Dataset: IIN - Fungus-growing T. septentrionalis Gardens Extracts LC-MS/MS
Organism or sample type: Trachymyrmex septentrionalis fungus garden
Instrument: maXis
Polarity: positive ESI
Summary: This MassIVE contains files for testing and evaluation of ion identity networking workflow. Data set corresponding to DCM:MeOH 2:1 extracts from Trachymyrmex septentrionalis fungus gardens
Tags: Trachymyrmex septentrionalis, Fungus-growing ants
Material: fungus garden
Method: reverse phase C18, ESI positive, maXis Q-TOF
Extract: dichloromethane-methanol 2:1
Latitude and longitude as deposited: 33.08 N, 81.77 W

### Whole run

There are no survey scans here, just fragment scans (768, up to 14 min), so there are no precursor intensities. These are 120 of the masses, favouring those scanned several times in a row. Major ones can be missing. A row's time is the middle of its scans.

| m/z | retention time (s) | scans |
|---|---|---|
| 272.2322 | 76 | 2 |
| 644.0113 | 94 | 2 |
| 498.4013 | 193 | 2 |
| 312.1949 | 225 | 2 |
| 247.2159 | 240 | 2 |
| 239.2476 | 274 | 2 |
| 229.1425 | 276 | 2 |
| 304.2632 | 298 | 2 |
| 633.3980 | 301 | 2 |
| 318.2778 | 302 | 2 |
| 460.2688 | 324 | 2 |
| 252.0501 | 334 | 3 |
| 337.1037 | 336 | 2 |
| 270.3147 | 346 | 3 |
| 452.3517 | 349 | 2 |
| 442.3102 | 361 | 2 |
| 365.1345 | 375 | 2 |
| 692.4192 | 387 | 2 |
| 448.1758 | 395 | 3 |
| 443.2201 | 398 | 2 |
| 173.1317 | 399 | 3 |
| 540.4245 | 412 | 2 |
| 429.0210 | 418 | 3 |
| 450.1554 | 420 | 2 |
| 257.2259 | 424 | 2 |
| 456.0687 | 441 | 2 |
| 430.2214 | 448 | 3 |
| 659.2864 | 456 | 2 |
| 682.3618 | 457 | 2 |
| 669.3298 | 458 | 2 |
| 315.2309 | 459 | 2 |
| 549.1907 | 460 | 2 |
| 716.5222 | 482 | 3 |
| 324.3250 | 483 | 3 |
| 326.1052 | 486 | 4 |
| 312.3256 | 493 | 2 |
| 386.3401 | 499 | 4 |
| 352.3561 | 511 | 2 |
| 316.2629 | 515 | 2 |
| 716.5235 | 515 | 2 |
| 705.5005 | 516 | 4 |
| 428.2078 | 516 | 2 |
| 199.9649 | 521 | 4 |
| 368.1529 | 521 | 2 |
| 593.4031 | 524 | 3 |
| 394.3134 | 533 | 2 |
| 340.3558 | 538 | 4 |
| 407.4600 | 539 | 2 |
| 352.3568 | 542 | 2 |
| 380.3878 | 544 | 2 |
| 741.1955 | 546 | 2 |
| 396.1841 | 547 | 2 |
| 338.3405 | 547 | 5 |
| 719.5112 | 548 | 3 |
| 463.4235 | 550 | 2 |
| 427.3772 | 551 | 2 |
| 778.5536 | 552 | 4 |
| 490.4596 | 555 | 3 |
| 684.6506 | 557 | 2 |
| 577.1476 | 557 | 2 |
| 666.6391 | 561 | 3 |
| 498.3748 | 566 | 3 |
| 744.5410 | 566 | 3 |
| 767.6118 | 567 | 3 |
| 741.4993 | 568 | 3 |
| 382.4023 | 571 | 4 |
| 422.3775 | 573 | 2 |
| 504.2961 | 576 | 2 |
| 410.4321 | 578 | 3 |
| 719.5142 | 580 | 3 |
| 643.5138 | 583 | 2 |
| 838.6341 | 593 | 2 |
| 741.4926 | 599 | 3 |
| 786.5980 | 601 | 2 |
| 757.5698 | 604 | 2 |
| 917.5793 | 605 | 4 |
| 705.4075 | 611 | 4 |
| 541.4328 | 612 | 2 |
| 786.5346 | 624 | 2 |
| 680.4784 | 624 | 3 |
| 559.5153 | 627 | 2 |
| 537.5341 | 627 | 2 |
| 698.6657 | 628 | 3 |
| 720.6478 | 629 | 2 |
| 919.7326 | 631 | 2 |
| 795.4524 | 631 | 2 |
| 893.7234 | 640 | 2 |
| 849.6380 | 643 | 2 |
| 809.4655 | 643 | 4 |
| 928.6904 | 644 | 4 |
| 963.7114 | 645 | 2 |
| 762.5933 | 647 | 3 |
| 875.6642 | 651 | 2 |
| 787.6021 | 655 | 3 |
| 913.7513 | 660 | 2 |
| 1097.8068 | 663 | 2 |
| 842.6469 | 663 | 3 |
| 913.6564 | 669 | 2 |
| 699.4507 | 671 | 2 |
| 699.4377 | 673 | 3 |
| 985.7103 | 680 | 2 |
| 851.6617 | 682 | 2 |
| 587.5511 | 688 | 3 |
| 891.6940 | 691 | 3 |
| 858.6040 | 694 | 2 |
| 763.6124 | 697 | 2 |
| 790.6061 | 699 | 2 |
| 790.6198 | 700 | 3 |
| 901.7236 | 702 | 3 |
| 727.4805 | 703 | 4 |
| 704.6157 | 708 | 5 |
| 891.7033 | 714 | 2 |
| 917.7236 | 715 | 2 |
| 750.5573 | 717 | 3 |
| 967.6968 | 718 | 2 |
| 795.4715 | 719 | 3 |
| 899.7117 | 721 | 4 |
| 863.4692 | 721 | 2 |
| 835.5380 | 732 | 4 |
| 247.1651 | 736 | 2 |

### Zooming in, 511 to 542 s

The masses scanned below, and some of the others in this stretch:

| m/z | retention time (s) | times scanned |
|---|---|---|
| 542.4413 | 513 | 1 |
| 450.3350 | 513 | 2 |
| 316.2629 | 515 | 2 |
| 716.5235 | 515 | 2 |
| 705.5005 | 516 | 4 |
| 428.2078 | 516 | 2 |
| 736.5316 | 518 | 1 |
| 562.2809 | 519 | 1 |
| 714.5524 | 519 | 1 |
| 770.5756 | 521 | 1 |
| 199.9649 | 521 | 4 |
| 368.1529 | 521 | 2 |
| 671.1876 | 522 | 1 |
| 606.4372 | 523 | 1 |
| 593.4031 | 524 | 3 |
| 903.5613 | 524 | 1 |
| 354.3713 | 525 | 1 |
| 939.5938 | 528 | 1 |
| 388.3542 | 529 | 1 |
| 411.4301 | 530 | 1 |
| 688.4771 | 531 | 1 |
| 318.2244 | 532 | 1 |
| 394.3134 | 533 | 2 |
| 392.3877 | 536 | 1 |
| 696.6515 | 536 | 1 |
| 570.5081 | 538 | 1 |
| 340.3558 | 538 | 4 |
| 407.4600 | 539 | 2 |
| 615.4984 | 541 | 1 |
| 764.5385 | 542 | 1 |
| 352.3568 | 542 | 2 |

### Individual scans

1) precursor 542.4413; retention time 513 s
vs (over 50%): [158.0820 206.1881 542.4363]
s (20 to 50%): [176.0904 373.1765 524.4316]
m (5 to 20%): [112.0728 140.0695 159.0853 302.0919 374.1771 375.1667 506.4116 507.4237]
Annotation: Best ion formula, uncertain: C31H60NO6+. (p = 0.81).
Assigned peaks: m/z 140.0695 C7H10NO2+; m/z 158.0820 C7H12NO3+; m/z 176.0904 C7H14NO4+; m/z 524.4316 C31H58NO5+ (H2O lost); m/z 542.4363 C31H60NO6+ precursor

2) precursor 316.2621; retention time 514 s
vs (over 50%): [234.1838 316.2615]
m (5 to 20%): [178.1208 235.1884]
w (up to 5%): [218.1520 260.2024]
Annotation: Formula candidates: C21H34NO+ 0.79. Assuming C21H34NO+: fragment formulas: 234.1838 C15H24NO+, 218.1520 C14H20NO+.

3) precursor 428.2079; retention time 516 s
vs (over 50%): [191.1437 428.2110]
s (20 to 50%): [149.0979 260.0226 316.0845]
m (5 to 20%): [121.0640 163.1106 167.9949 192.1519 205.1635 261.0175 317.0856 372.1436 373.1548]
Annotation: Ion C25H34NOS2+, likely [M+H]+ of C25H33NOS2; structure open. (p = 0.89). Likely class: Benzothiazoles.
Assigned peaks: m/z 121.0640 C8H9O+; m/z 163.1106 C11H15O+; m/z 167.9949 C7H6NS2+; m/z 191.1437 C13H19O+; m/z 205.1635 C11H25OS+; m/z 316.0845 C17H18NOS2+; m/z 372.1436 C21H26NOS2+ (C4H8 lost); m/z 428.2110 C25H34NOS2+ precursor

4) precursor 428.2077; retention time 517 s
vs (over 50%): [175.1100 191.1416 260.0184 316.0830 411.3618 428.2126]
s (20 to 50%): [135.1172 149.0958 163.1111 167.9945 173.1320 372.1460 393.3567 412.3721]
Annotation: Neutral losses: C4H8 to 372.1460. By mass alone: 135.1172 C10H15+.

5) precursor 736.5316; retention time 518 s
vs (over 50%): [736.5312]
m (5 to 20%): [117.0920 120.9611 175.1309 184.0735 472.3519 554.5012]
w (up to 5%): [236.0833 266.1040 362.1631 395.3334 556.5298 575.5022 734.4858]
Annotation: By mass alone: 117.0920 C6H13O2+.

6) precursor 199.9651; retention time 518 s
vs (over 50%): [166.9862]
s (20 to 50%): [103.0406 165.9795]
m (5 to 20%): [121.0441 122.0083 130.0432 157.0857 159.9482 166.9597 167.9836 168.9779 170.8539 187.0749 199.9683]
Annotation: Best ion formula, uncertain: C7H6NS3+. The call may need more than this one scan. (p = 0.76).
Possible structures for C7H5NS3 [M+H]+ (probability): 2-(disulfanyl)-1,3-benzothiazole, SSc1nc2ccccc2s1, p=27%; none of these, p=73%

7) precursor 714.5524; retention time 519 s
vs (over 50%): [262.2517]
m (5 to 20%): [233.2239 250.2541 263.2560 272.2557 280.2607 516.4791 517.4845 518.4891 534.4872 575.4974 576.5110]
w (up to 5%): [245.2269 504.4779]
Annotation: A weak lead: HexCer 34:2;O3, C40H75NO9, [M+H]+. (p = 0.52).
Assigned peaks: m/z 250.2541 C17H32N+; m/z 262.2517 C18H32N+; m/z 516.4791 C34H62NO2+; m/z 518.4891 C34H64NO2+; m/z 534.4872 C34H64NO3+

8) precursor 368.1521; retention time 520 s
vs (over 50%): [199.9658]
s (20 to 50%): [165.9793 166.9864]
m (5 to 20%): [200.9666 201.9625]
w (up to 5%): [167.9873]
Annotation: Best ion formula, uncertain: C19H30NS3+. Much of the strong signal is not assigned to this ion.

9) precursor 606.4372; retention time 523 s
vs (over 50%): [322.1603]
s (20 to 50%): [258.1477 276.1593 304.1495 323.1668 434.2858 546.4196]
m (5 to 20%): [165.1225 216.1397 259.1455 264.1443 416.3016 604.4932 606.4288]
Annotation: Neutral losses: C2H4O2 to 546.4196. By mass alone: 165.1225 C6H17N2O3+.

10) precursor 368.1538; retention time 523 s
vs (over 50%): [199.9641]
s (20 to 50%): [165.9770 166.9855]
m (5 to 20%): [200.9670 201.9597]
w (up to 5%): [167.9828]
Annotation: Best ion formula, uncertain: C19H30NS3+.

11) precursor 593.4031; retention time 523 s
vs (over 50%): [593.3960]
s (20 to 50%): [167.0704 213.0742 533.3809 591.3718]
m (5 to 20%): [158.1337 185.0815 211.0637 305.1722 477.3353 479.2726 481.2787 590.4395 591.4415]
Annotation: Neutral losses: C2H4O2 to 533.3809.

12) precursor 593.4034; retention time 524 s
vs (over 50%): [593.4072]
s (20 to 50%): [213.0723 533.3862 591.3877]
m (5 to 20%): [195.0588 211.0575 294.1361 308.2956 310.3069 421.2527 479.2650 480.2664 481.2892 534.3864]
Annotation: [M+Na]+ of C32H58O8; best candidate, uncertain: tris(2-ethylhexyl) 2-acetyloxypropane-1,2,3-tricarboxylate, CCCCC(CC)COC(=O)CC(CC(=O)OCC(CC)CCCC)(OC(C)=O)C(=O)OCC(CC)CCCC. This scan alone may not settle the call. (p = 0.53).
Possible structures for C32H58O8 [M+Na]+ (probability): tris(2-ethylhexyl) 2-acetyloxypropane-1,2,3-tricarboxylate, CCCCC(CC)COC(=O)CC(CC(=O)OCC(CC)CCCC)(OC(C)=O)C(=O)OCC(CC)CCCC, p=53%; CC(=O)OC(CC(=O)OCCCCCC(C)C)(CC(=O)OCCCCCC(C)C)C(=O)OCCCCCC(C)C, p=5%; none of these, p=42%
Assigned peaks: m/z 211.0575 C8H12NaO5+; m/z 213.0723 C8H14NaO5+; m/z 421.2527 C22H38NaO6+; m/z 479.2650 C24H40NaO8+; m/z 533.3862 C32H53O6+; m/z 593.4072 C32H58NaO8+ precursor

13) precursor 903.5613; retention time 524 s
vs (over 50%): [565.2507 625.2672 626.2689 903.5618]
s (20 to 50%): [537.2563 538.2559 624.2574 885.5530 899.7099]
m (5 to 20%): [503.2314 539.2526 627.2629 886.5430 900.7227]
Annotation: Best ion formula, uncertain: C55H75N4O7+. (p = 0.63). Likely class: Tetrapyrroles and derivatives.
Possible structures for C55H74N4O7 [M+H]+ (probability): C=Cc1c(C)c2cc3nc(c4c5nc(cc6[nH]c(cc1[nH]2)c(C)c6CC)C(C)=C5C(=O)OC4(O)C(=O)OC)C(CCC(=O)OCC=C(C)CCCC(C)CCCC(C)CCCC(C)C)C3C, p=14%; C=Cc1c(C)c2cc3nc(c4c5nc(cc6[nH]c(cc1[nH]2)c(C)c6CC)C(C)=C5C1(O)OOC41C(=O)OC)C(CCC(=O)OCC=C(C)CCCC(C)CCCC(C)CCCC(C)C)C3C, p=11%; none of these, p=75%
Assigned peaks: m/z 537.2563 C30H37N2O7+; m/z 625.2672 C35H37N4O7+; m/z 885.5530 C55H73N4O6+ (H2O lost); m/z 886.5430 C55H72N3O7+ (NH3 lost); m/z 903.5618 C55H75N4O7+ precursor

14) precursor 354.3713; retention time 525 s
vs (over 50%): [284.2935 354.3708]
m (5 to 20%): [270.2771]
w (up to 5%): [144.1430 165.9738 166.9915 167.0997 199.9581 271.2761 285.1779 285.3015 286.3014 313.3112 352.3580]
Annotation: Formula candidates: C23H48NO+ 0.63. If right, neutral C23H47NO, [M+H]+. Assuming C23H48NO+: assigned ions: 284.2935 C18H38NO+, 270.2771 C17H36NO+.

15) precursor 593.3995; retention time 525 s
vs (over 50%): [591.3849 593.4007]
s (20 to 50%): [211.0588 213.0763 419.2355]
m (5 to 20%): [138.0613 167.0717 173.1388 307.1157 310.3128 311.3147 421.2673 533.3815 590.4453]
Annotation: Ion formula C32H58NaO8+; adduct and structure open. This scan alone may not settle the call.

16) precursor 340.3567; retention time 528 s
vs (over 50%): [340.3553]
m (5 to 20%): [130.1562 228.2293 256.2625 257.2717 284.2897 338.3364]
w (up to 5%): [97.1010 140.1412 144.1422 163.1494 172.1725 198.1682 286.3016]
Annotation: Best ion formula, uncertain: C22H46NO+. This scan alone may not settle the call.

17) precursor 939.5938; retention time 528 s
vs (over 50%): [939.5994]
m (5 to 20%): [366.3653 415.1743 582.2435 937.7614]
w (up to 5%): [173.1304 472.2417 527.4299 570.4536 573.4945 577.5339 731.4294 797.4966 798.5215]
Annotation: Best ion formula, uncertain: C56H84NaO10+. Another ion of the same compound would help confirm this. (p = 0.77)

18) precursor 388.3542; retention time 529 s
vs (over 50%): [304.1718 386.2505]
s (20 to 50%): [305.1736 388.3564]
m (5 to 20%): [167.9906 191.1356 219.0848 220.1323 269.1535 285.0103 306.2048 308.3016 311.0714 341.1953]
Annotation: Best ion formula, uncertain: C26H46NO+. This scan alone may not settle the call. Much of the strong signal is not assigned to this ion.

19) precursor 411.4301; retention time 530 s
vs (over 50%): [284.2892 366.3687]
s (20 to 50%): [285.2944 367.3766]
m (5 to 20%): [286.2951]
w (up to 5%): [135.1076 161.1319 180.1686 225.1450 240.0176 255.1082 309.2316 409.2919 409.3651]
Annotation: Ion formula C26H55N2O+; adduct and structure open. This scan alone may not settle the call. Much of the strong signal is not assigned to this ion.

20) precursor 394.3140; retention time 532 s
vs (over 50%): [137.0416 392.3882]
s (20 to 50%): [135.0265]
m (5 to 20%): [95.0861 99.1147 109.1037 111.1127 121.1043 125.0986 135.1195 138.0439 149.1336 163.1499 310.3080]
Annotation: By mass alone: 149.1336 C11H17+, 95.0861 C7H11+.

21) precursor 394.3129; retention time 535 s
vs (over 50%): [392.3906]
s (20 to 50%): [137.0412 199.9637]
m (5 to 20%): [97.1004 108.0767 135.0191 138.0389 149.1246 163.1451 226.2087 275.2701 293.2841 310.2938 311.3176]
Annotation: By mass alone: 97.1004 C7H13+.

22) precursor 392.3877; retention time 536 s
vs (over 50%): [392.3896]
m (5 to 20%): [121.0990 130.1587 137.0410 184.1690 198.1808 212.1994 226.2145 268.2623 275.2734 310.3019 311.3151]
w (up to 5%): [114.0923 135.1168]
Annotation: Likely N-octyloctadeca-9,12-dienamide, CCCCCC=CCC=CCCCCCCCC(=O)NCCCCCCCC or a close isomer (C26H49NO, [M+H]+).

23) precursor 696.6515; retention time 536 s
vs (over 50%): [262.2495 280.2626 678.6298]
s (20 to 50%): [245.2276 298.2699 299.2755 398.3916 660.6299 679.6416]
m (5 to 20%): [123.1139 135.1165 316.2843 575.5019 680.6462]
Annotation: A weak lead: Cer 43:1;O4, C43H85NO5, [M+H]+. Much of the strong signal is not assigned to this ion.

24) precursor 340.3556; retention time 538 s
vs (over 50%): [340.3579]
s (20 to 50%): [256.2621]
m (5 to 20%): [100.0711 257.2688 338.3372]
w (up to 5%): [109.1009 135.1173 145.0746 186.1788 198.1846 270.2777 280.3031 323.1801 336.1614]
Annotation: Best ion formula, uncertain: C22H46NO+. This scan alone may not settle the call.

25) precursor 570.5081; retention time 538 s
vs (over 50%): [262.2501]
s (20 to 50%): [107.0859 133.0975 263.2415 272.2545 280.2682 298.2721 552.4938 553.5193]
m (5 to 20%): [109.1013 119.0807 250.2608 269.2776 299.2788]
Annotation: Best ion formula, uncertain: C34H68NO5+. Much of the strong signal is not assigned to this ion.

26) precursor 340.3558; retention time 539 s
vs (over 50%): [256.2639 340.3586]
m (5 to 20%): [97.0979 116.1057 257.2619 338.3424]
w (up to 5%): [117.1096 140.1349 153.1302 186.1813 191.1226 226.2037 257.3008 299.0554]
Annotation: Ion C22H46NO+, likely [M+H]+ of C22H45NO; structure open. (p = 0.81).
Possible structures for C22H45NO [M+H]+ (probability): N-hexylhexadecanamide, CCCCCCCCCCCCCCCC(=O)NCCCCCC, p=37%; none of these, p=63%
Assigned peaks: m/z 116.1057 C6H14NO+; m/z 256.2639 C16H34NO+ (C6H12 lost); m/z 340.3586 C22H46NO+ precursor

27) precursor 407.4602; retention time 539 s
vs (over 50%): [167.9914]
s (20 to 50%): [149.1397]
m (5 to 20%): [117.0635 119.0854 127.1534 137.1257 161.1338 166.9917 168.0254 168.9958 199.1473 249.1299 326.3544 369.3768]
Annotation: By mass alone: 149.1397 C5H17N4O+, 119.0854 C9H11+.

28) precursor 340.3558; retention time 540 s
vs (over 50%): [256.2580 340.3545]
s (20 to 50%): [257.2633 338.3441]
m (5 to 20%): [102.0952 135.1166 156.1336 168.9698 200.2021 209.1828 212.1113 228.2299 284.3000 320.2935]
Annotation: Best ion formula, uncertain: C22H46NO+.

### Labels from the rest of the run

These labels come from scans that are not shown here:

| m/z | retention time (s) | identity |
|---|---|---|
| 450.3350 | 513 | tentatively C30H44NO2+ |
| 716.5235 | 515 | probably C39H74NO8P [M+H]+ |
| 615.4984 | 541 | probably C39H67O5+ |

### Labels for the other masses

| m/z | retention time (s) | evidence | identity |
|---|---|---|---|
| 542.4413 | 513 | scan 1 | tentatively C31H60NO6+ |
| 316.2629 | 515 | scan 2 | unknown |
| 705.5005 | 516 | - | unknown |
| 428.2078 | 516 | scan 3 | probably C25H33NOS2 [M+H]+ |
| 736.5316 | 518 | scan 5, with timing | probably [M+Na]+ of the molecule that gives 714.5524 (tentatively HexCer 34:2;O3) |
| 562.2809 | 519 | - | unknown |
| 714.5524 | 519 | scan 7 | tentatively HexCer 34:2;O3, C40H75NO9 [M+H]+ |
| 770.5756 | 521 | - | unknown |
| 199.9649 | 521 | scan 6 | tentatively C7H6NS3+ |
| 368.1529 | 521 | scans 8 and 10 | tentatively C19H30NS3+ (the spectrum may be mixed) |
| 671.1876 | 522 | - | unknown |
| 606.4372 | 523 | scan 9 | unknown |
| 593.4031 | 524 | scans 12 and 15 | tentatively tris(2-ethylhexyl) 2-acetyloxypropane-1,2,3-tricarboxylate, C32H58O8 [M+Na]+, usually a lab contaminant |
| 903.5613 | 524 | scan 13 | tentatively C55H75N4O7+ |
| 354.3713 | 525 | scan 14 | unknown |
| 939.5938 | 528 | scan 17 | tentatively C56H84NaO10+ |
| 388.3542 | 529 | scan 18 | tentatively C26H46NO+ (the spectrum may be mixed) |
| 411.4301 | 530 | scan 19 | probably C26H55N2O+ (the spectrum may be mixed) |
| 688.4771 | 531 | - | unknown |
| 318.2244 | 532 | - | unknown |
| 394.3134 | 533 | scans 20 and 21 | unknown |
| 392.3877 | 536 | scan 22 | likely N-octyloctadeca-9,12-dienamide or an isomer, C26H49NO [M+H]+ |
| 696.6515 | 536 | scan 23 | tentatively Cer 43:1;O4, C43H85NO5 [M+H]+ (the spectrum may be mixed) |
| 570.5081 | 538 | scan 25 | tentatively C34H68NO5+ (the spectrum may be mixed) |
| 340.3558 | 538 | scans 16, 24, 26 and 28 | probably C22H45NO [M+H]+ |
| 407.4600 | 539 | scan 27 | unknown |
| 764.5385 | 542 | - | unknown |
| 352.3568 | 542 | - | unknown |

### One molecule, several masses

- At 519 s, 2 masses probably come from one molecule, tentatively HexCer 34:2;O3 (C40H75NO9): 714.5524 [M+H]+ and 736.5316 [M+Na]+.